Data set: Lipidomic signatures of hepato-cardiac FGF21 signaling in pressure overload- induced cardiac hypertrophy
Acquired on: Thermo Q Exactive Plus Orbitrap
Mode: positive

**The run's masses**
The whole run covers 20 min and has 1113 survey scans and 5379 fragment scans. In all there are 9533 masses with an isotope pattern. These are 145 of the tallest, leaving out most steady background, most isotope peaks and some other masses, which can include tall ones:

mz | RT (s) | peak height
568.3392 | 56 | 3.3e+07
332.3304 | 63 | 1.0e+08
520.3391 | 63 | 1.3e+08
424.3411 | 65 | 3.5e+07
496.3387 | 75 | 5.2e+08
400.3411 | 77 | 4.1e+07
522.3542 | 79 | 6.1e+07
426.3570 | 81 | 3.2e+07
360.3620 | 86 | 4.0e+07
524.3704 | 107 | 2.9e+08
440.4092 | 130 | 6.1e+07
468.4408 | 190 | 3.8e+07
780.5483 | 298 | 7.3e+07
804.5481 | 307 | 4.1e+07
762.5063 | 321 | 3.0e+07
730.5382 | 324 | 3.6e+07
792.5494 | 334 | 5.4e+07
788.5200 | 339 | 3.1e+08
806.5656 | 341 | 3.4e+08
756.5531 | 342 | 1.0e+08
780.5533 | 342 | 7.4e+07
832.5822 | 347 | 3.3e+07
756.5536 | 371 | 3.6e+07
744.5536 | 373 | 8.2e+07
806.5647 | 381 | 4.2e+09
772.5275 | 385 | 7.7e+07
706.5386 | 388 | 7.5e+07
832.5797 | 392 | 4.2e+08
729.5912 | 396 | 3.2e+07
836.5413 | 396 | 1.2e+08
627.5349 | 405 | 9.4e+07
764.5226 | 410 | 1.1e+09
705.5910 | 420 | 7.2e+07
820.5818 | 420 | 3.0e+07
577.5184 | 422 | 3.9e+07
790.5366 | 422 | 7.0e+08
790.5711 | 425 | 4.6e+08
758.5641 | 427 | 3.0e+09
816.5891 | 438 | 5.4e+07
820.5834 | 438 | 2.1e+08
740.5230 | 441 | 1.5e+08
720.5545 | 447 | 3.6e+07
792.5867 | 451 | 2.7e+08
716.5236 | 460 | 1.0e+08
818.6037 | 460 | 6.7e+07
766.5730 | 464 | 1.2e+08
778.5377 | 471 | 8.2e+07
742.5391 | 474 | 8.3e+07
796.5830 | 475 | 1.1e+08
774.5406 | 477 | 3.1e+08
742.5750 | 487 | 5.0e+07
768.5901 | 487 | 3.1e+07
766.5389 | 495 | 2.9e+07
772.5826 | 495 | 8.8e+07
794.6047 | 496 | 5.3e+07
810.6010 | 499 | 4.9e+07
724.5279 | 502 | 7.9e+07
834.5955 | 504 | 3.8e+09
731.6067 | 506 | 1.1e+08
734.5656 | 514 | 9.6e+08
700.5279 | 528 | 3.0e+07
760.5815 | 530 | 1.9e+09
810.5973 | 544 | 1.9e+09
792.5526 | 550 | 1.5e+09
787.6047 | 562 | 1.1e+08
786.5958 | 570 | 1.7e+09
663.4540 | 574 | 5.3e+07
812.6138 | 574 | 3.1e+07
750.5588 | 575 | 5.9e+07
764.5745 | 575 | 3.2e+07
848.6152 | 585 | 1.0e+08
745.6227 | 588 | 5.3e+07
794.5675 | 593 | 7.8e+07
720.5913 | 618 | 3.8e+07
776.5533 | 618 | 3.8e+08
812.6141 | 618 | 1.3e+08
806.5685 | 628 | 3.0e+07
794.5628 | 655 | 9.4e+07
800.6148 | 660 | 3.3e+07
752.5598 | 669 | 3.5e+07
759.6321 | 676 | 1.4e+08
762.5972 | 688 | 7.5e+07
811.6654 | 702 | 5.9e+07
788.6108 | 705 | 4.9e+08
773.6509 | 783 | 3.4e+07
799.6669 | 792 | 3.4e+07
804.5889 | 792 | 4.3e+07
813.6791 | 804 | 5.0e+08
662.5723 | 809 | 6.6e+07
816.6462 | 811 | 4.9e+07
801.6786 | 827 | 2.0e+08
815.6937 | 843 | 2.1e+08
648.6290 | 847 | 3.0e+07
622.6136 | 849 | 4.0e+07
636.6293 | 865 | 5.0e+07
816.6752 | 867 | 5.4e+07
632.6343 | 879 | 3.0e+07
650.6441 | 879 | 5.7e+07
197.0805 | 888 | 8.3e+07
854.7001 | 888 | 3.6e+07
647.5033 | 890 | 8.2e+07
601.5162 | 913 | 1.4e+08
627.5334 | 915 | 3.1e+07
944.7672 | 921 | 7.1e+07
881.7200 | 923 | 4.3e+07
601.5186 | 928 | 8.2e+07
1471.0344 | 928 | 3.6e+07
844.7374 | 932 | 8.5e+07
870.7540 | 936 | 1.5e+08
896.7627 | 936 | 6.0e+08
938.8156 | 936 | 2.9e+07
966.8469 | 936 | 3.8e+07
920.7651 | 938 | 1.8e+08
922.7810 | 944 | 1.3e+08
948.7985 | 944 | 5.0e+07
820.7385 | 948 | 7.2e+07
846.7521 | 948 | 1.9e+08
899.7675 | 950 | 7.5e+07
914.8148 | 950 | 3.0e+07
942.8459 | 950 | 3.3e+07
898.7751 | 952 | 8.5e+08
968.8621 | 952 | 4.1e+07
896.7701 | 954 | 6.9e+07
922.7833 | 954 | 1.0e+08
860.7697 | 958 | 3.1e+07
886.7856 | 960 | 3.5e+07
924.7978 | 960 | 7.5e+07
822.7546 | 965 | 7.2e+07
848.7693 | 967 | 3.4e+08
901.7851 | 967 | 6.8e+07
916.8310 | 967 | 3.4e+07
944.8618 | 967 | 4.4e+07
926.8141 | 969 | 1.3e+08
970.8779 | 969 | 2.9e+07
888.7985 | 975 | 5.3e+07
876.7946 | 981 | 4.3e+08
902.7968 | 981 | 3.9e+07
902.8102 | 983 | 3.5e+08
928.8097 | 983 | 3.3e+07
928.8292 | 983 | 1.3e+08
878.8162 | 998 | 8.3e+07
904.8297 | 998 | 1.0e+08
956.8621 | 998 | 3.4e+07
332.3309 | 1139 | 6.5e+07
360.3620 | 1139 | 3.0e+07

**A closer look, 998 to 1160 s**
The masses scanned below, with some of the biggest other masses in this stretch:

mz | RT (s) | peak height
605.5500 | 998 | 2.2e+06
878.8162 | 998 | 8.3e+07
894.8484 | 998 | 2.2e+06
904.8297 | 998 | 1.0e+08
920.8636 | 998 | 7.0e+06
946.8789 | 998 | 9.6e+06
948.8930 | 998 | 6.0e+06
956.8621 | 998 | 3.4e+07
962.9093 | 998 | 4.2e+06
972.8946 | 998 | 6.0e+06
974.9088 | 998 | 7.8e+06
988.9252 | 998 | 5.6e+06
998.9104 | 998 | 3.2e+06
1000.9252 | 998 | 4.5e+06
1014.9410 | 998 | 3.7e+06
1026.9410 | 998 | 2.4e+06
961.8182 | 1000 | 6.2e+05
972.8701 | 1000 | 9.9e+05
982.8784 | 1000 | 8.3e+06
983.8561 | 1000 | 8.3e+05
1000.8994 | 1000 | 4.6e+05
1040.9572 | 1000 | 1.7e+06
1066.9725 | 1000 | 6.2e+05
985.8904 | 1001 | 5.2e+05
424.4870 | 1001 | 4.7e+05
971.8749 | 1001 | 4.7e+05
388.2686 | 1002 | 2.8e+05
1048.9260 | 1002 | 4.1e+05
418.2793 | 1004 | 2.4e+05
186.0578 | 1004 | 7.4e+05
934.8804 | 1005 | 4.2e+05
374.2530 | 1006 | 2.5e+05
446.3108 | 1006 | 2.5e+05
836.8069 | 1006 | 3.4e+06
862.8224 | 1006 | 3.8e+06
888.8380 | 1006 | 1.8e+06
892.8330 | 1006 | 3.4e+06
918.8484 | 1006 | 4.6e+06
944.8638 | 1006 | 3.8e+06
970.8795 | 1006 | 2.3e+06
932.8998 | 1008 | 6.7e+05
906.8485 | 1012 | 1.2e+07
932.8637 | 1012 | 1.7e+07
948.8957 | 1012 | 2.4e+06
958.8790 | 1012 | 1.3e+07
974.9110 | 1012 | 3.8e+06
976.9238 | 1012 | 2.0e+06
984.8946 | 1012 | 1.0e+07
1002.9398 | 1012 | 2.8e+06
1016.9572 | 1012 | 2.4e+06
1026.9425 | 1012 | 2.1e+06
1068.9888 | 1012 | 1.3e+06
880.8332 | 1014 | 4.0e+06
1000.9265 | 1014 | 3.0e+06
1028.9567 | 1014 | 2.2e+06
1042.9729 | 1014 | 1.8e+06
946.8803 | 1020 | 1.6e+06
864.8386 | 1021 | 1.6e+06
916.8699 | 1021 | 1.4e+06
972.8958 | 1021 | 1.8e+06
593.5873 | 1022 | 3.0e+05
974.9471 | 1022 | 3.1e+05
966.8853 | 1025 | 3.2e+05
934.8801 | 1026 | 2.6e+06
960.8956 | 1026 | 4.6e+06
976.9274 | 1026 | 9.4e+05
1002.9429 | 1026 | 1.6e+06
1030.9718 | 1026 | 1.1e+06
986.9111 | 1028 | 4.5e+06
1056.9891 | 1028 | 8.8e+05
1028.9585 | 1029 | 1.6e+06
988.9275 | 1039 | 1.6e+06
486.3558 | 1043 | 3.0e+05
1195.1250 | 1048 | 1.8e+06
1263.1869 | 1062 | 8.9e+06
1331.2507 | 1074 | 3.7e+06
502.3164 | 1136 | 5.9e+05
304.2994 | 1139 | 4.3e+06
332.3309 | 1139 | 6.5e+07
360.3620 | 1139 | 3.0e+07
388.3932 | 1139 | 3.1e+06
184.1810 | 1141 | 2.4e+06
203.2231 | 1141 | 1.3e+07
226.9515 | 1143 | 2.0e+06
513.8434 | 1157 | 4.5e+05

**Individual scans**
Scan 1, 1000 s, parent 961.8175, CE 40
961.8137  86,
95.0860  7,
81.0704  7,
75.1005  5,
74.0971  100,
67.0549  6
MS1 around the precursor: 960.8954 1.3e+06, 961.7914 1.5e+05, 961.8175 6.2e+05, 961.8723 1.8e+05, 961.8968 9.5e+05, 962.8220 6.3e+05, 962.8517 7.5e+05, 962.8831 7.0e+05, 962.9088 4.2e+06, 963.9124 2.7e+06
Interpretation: Fragments with one fitting formula: 95.0860 C7H11+, 81.0704 C6H9+, 74.0971 C4H12N+, 67.0549 C5H7+. The spectrum may be mixed.

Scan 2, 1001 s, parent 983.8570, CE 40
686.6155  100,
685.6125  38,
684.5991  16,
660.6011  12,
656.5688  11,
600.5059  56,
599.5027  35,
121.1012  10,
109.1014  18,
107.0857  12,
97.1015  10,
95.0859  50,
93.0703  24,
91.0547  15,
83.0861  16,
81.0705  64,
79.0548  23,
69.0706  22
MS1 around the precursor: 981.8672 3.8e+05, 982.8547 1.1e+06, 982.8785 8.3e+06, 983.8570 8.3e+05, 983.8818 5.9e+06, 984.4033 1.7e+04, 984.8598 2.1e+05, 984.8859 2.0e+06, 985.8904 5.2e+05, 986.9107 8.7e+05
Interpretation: Fragments with one fitting formula: 121.1012 C9H13+, 109.1014 C8H13+, 107.0857 C8H11+, 97.1015 C7H13+, 95.0859 C7H11+, 93.0703 C7H9+, 91.0547 C7H7+, 83.0861 C6H11+, 81.0705 C6H9+, 79.0548 C6H7+, 69.0706 C5H9+. The spectrum may be mixed.

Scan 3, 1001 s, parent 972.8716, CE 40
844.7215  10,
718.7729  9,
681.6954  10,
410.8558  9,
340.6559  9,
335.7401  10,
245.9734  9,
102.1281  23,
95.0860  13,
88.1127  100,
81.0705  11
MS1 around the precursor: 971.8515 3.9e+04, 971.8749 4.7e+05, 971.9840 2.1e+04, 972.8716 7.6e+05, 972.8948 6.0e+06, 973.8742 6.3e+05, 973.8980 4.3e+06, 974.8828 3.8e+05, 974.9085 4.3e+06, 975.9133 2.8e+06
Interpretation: Fragments with one fitting formula: 102.1281 C6H16N+, 95.0860 C7H11+, 88.1127 C5H14N+, 81.0705 C6H9+. The spectrum may be mixed.

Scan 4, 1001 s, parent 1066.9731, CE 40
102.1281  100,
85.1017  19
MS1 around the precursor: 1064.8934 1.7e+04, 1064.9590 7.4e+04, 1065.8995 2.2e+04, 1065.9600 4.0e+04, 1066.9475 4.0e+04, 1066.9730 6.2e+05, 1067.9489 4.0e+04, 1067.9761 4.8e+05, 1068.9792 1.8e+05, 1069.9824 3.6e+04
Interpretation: Fragments with one fitting formula: 102.1281 C6H16N+, 85.1017 C6H13+.

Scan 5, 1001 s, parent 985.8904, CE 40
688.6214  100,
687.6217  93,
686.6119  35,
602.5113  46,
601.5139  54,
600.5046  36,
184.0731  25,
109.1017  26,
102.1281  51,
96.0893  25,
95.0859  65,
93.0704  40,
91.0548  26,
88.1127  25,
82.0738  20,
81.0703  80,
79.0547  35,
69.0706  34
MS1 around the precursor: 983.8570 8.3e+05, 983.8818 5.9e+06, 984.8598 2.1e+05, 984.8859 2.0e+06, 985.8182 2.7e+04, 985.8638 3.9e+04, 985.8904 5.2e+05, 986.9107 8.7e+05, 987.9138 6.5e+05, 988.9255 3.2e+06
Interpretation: Ion formula probably C62H117N2O6+. Another ion of the same compound would help confirm this.
Peak formulas, by exact mass:
  687.6217 C44H81NO4+•
  686.6119 C44H80NO4+
  601.5139 C34H69N2O6+
  109.1017 C8H13+
  102.1281 C6H16N+
  95.0859 C7H11+
  93.0704 C7H9+
  91.0548 C7H7+
  88.1127 C5H14N+
  81.0703 C6H9+
  79.0547 C6H7+
  69.0706 C5H9+

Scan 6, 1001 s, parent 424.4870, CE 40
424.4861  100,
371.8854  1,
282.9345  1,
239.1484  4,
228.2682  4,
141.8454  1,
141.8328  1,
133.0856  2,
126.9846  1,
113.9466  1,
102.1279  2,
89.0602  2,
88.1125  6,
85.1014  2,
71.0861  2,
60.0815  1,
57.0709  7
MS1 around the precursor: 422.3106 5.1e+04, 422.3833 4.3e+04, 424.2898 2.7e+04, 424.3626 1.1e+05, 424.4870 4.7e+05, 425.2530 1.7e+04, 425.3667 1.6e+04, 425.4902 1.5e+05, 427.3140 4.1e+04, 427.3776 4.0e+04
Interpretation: Ion formula probably C29H62N+. This spectrum alone may not be enough to confirm it.
Peak formulas, by exact mass:
  424.4861 precursor
  228.2682 C15H34N+
  102.1279 C6H16N+
  88.1125 C5H14N+
  85.1014 C6H13+
  71.0861 C5H11+
  60.0815 C3H10N+
  57.0709 C4H9+
Ranked candidates:
  N-methyl-N-tetradecyltetradecan-1-amine, CCCCCCCCCCCCCCN(C)CCCCCCCCCCCCCC as [M+H]+ 0.08
  butyl-didodecyl-methylazanium, CCCCCCCCCCCC[N+](C)(CCCC)CCCCCCCCCCCC as [M]+ 0.03
  not listed 0.89

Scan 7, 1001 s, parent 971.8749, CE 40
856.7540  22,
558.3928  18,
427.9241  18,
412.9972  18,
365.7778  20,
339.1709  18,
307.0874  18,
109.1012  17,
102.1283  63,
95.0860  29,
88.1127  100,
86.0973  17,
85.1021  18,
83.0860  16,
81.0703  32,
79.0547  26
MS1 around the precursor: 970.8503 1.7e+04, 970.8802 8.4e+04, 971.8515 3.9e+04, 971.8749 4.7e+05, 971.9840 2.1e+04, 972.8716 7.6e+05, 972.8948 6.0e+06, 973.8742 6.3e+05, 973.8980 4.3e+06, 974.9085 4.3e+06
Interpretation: Fragments with one fitting formula: 109.1012 C8H13+, 102.1283 C6H16N+, 95.0860 C7H11+, 88.1127 C5H14N+, 86.0973 C5H12N+, 85.1021 C6H13+, 83.0860 C6H11+, 81.0703 C6H9+, 79.0547 C6H7+.

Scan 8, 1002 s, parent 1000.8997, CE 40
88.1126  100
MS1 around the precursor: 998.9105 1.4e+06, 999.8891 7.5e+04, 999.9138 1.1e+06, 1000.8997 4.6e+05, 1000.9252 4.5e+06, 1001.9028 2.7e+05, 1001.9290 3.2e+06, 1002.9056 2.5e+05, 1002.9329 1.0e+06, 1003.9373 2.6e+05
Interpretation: Ion formula probably C64H120NO6+. What was isolated is the M+2 isotope of that ion. The spectrum may be mixed.

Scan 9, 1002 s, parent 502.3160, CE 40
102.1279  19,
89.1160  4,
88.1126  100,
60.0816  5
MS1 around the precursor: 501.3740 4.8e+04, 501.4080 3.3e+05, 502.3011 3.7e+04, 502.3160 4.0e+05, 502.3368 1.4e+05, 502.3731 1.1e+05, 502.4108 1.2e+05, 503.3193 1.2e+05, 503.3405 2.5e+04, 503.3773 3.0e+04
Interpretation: Ion formula probably C29H44NO6+. This spectrum alone may not be enough to confirm it. The spectrum may be mixed.

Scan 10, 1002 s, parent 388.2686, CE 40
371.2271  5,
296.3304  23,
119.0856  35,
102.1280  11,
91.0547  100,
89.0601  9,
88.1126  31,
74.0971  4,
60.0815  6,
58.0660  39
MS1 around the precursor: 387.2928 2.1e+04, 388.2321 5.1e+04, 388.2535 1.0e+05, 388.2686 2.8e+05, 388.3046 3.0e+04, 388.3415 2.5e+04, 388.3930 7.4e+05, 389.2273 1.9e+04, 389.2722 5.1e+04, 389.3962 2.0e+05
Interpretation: Ranked ion formulas (unconfirmed): C20H38NO6+ 0.86; C21H42NOS2+ 0.11. Under C20H38NO6+: peaks explained: 119.0856 C9H11+, 102.1280 C6H16N+, 91.0547 C7H7+, 89.0601 C4H9O2+, 88.1126 C5H14N+, 74.0971 C4H12N+, 60.0815 C3H10N+, 58.0660 C3H8N+. The spectrum may be mixed.

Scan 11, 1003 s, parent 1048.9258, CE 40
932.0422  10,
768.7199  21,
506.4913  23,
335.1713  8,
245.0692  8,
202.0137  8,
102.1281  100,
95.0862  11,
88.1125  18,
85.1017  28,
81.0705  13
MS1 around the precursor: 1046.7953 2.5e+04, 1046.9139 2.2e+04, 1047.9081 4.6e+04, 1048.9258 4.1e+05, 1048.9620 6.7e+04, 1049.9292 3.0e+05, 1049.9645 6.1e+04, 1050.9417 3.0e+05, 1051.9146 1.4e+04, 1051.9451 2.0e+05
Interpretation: Ion formula probably C68H122NO6+. A better scan would help confirm this.
Peak formulas, by exact mass:
  95.0862 C7H11+
  85.1017 C6H13+
  81.0705 C6H9+

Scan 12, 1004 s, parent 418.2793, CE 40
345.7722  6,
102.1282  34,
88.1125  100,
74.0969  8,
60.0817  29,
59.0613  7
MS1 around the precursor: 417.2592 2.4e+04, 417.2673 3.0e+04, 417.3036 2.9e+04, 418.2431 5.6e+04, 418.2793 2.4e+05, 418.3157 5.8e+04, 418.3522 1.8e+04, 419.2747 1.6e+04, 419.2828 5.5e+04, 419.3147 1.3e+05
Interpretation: Ion formula probably C21H40NO7+.
Peak formulas, by exact mass:
  102.1282 C6H16N+
  88.1125 C5H14N+
  74.0969 C4H12N+
  60.0817 C3H10N+

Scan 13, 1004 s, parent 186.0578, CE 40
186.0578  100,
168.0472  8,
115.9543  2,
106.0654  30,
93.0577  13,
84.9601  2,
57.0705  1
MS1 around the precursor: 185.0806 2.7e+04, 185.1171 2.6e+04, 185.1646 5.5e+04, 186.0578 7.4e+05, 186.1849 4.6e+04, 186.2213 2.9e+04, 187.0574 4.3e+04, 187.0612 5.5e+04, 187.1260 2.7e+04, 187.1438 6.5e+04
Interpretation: C8H12NO2S+; most likely C8H11NO2S as [M+H]+. No structure assigned. A better scan would help confirm this.
Peak formulas, by exact mass:
  186.0578 precursor
  106.0654 C7H8N+ (CH4O2S lost)
  93.0577 C6H7N+•
  57.0705 C4H9+

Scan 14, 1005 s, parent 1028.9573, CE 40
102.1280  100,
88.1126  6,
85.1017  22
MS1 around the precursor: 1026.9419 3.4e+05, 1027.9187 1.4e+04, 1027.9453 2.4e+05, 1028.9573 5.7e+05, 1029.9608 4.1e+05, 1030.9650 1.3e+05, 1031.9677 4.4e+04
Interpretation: Fragments with one fitting formula: 102.1280 C6H16N+, 88.1126 C5H14N+, 85.1017 C6H13+.

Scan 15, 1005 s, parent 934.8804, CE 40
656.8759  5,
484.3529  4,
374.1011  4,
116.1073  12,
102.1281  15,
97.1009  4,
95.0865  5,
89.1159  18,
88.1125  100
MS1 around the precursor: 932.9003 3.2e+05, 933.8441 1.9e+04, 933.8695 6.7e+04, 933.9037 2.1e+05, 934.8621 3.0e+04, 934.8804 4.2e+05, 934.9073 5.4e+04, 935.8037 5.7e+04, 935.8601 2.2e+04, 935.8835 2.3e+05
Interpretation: Ion formula probably C59H116NO6+.
Peak formulas, by exact mass:
  97.1009 C7H13+
  95.0865 C7H11+

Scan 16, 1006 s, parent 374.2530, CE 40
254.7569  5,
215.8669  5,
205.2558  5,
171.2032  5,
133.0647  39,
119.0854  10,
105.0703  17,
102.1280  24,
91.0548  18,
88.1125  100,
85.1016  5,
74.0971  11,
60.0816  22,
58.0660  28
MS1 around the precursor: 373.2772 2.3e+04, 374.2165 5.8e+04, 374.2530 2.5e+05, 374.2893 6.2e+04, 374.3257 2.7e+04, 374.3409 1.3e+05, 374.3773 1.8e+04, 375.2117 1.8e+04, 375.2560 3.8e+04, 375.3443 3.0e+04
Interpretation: Ion formula probably C19H36NO6+. The spectrum may be mixed.
Peak formulas, by exact mass:
  133.0647 C9H9O+
  119.0854 C9H11+
  105.0703 C8H9+
  102.1280 C6H16N+
  91.0548 C7H7+
  88.1125 C5H14N+
  85.1016 C6H13+
  74.0971 C4H12N+
  60.0816 C3H10N+
  58.0660 C3H8N+

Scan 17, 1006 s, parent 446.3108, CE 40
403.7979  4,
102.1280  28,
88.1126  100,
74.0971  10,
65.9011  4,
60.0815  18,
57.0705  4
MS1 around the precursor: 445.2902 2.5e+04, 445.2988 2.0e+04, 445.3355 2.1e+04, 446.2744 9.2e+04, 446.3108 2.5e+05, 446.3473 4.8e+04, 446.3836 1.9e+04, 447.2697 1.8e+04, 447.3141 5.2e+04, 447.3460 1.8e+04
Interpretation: Ranked ion formulas (unconfirmed): C23H44NO7+ 0.77. Under C23H44NO7+: assigned product ions: 102.1280 C6H16N+, 88.1126 C5H14N+, 74.0971 C4H12N+, 60.0815 C3H10N+, 57.0705 C4H9+.

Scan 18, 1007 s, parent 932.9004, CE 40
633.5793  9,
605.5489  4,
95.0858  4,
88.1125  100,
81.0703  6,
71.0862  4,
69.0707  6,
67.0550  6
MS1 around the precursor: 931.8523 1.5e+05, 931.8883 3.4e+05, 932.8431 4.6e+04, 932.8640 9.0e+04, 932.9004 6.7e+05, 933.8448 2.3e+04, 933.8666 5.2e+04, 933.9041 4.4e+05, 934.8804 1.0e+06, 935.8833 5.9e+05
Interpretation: Fragments with one fitting formula: 88.1125 C5H14N+, 81.0703 C6H9+, 69.0707 C5H9+, 67.0550 C5H7+.

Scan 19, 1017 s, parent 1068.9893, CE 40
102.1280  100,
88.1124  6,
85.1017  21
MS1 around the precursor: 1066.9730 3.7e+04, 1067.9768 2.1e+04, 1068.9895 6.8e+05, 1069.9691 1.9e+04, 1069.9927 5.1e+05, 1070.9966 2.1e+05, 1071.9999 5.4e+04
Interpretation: Ion formula probably C69H130NO6+. This spectrum alone may not be enough to confirm it.
Peak formulas, by exact mass:
  85.1017 C6H13+

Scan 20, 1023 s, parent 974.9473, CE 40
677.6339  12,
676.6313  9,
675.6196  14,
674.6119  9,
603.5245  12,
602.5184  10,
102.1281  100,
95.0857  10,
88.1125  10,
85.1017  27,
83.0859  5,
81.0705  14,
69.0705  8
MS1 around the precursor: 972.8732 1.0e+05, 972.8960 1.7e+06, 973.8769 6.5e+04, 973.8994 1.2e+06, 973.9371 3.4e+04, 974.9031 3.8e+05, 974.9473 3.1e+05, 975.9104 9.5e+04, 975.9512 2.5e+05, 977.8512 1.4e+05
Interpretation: Fragments with one fitting formula: 102.1281 C6H16N+, 95.0857 C7H11+, 88.1125 C5H14N+, 85.1017 C6H13+, 81.0705 C6H9+, 69.0705 C5H9+. The spectrum may be mixed.

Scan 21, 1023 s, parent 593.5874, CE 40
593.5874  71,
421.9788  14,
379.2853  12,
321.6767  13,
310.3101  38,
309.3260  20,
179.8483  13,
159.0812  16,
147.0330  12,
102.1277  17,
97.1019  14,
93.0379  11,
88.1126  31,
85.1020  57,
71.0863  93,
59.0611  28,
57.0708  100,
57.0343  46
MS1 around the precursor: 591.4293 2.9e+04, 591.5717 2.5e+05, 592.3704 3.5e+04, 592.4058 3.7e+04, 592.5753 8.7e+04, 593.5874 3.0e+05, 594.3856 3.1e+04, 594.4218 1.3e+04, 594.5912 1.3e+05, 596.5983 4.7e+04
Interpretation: Fragments with one fitting formula: 102.1277 C6H16N+, 97.1019 C7H13+, 88.1126 C5H14N+, 85.1020 C6H13+, 71.0863 C5H11+, 59.0611 C2H7N2+, 57.0708 C4H9+, 57.0343 C3H5O+.

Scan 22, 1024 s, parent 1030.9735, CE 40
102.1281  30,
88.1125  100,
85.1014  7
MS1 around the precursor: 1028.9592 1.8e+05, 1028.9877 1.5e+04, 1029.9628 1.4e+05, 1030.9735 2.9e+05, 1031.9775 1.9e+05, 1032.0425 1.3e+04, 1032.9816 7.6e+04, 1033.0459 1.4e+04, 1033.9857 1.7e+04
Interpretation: Ion formula probably C66H128NO6+.
Peak formulas, by exact mass:
  85.1014 C6H13+

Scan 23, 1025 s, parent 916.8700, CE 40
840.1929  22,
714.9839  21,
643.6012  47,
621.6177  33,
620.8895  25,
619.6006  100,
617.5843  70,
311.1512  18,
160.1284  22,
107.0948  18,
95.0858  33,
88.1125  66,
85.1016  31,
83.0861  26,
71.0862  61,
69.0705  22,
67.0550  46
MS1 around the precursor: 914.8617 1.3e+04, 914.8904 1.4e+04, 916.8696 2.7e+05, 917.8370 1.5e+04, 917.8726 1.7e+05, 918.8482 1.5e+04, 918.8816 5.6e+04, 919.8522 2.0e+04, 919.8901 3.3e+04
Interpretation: Ion formula probably C59H114NO5+.
Peak formulas, by exact mass:
  643.6012 C43H79O3+
  621.6177 C41H81O3+
  619.6006 C41H79O3+
  95.0858 C7H11+
  85.1016 C6H13+
  83.0861 C6H11+
  71.0862 C5H11+
  69.0705 C5H9+
  67.0550 C5H7+

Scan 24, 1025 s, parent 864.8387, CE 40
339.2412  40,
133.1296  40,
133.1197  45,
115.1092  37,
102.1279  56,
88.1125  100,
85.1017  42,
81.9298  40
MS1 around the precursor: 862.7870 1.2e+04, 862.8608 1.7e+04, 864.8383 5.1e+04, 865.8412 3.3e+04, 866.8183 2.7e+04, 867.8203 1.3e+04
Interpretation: Ion formula C55H110NO5+; adduct and structure open. A better scan would help confirm this.

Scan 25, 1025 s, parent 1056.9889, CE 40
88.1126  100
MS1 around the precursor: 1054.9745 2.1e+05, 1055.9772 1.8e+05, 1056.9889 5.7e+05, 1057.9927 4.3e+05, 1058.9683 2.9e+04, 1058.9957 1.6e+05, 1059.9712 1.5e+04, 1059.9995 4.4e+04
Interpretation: Ion formula probably C68H130NO6+. Class: Glycerolipids.

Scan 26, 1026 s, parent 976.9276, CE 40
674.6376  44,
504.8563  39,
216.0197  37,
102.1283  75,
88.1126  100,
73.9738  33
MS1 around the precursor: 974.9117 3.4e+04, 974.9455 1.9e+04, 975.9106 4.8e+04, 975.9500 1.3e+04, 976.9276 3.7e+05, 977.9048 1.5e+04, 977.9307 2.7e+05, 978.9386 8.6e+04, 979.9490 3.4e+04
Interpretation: Ion formula probably C62H122NO6+. A better scan would help confirm this.

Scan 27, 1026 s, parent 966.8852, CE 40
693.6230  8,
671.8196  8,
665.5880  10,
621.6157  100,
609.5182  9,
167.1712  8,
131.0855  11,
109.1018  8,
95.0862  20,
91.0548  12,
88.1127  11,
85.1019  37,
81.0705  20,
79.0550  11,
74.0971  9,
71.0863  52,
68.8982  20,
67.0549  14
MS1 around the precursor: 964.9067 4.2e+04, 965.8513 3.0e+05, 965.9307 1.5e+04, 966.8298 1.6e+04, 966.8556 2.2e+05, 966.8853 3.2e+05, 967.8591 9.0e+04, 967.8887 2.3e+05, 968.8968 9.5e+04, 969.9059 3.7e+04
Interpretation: Ion formula probably C63H116NO5+.
Peak formulas, by exact mass:
  693.6230 C47H81O3+
  665.5880 C45H77O3+
  131.0855 C10H11+
  109.1018 C8H13+
  95.0862 C7H11+
  91.0548 C7H7+
  85.1019 C6H13+
  81.0705 C6H9+
  79.0550 C6H7+
  71.0863 C5H11+
  67.0549 C5H7+

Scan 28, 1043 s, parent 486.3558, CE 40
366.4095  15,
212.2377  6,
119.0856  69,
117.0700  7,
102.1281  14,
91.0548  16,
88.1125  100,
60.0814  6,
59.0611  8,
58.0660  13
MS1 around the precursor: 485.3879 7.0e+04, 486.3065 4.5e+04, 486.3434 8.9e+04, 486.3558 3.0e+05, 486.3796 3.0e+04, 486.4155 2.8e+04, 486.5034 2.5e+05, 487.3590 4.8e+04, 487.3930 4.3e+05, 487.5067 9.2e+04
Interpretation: Fragments with one fitting formula: 119.0856 C9H11+, 117.0700 C9H9+, 102.1281 C6H16N+, 91.0548 C7H7+, 88.1125 C5H14N+, 60.0814 C3H10N+, 59.0611 C2H7N2+, 58.0660 C3H8N+. Ranked ion formulas (unconfirmed): C30H48NO4+ 0.44. The spectrum may be mixed.

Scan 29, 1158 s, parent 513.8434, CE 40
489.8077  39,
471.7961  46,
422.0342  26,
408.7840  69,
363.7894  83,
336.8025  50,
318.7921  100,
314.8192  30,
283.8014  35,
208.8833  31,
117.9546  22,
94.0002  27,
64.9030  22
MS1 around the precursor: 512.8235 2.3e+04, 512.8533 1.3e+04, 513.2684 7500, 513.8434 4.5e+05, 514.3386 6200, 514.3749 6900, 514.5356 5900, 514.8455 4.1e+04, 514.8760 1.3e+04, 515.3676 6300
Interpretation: Reads as inorganic or metal-containing ion.

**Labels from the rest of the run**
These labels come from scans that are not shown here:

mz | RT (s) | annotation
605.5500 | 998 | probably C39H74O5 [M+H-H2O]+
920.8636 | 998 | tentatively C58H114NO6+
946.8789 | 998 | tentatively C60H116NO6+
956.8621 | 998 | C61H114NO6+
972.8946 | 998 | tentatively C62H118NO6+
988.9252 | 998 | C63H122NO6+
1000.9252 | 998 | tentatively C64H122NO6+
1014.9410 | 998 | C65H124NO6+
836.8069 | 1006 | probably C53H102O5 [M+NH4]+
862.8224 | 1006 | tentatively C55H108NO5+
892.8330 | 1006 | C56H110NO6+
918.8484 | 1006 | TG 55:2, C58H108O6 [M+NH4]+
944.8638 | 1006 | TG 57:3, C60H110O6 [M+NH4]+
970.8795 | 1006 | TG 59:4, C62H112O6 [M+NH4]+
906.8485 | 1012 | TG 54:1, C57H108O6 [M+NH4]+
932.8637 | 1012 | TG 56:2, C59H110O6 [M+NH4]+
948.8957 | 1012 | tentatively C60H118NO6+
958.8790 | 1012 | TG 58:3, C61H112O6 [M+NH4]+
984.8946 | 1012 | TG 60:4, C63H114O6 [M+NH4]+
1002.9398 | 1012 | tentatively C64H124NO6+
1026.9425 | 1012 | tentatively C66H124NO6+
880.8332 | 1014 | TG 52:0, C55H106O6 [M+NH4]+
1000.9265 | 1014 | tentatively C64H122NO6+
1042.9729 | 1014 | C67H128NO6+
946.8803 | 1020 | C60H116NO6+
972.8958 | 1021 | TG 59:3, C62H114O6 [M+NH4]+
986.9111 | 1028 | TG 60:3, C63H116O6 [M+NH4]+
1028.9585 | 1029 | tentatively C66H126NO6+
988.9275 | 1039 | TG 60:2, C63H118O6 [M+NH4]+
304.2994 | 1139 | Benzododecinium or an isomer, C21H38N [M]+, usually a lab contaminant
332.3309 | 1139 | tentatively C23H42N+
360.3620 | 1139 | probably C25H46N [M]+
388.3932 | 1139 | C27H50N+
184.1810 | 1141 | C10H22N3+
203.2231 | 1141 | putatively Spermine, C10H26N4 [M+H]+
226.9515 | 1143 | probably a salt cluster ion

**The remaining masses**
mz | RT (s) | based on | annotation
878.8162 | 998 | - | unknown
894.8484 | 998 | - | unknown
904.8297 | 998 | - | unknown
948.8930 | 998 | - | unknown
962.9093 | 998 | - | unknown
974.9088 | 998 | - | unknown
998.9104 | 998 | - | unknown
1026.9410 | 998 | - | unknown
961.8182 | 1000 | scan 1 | unknown
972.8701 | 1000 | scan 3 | unknown
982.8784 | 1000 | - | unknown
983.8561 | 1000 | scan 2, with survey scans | probably an isotope peak of 982.8539
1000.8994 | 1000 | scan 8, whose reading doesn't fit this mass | unknown
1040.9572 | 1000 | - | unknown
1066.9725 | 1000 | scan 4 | unknown
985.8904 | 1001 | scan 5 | tentatively C62H117N2O6+
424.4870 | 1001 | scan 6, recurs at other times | tentatively C29H62N+ (perhaps background, or a peak's tail)
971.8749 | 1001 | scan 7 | unknown
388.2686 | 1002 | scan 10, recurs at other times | unknown (perhaps background, or a peak's tail)
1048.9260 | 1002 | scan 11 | tentatively C68H122NO6+
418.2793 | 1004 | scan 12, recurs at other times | tentatively C21H40NO7+ (perhaps background, or a peak's tail)
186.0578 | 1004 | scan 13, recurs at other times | probably C8H11NO2S [M+H]+ (perhaps background, or a peak's tail)
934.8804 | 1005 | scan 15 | tentatively C59H116NO6+
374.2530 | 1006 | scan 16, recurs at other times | tentatively C19H36NO6+ (the spectrum may be mixed) (perhaps background, or a peak's tail)
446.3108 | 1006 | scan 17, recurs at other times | unknown (perhaps background, or a peak's tail)
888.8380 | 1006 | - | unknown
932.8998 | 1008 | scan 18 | unknown
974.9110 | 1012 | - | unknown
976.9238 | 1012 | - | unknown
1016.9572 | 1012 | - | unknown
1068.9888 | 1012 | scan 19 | tentatively C69H130NO6+
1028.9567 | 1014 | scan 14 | unknown
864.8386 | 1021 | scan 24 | probably C55H110NO5+
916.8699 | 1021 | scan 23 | tentatively C59H114NO5+
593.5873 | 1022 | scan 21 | unknown
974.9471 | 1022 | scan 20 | unknown
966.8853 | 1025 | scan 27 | tentatively C63H116NO5+
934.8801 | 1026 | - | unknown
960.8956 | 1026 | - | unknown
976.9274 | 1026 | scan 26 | tentatively C62H122NO6+
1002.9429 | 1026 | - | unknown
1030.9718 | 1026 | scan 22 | tentatively C66H128NO6+
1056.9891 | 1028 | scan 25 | tentatively C68H130NO6+
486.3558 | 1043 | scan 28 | unknown
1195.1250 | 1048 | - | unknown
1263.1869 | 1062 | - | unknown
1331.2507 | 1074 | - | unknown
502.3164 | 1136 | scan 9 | tentatively C29H44NO6+ (the spectrum may be mixed)
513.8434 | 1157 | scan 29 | probably an inorganic or metal-containing ion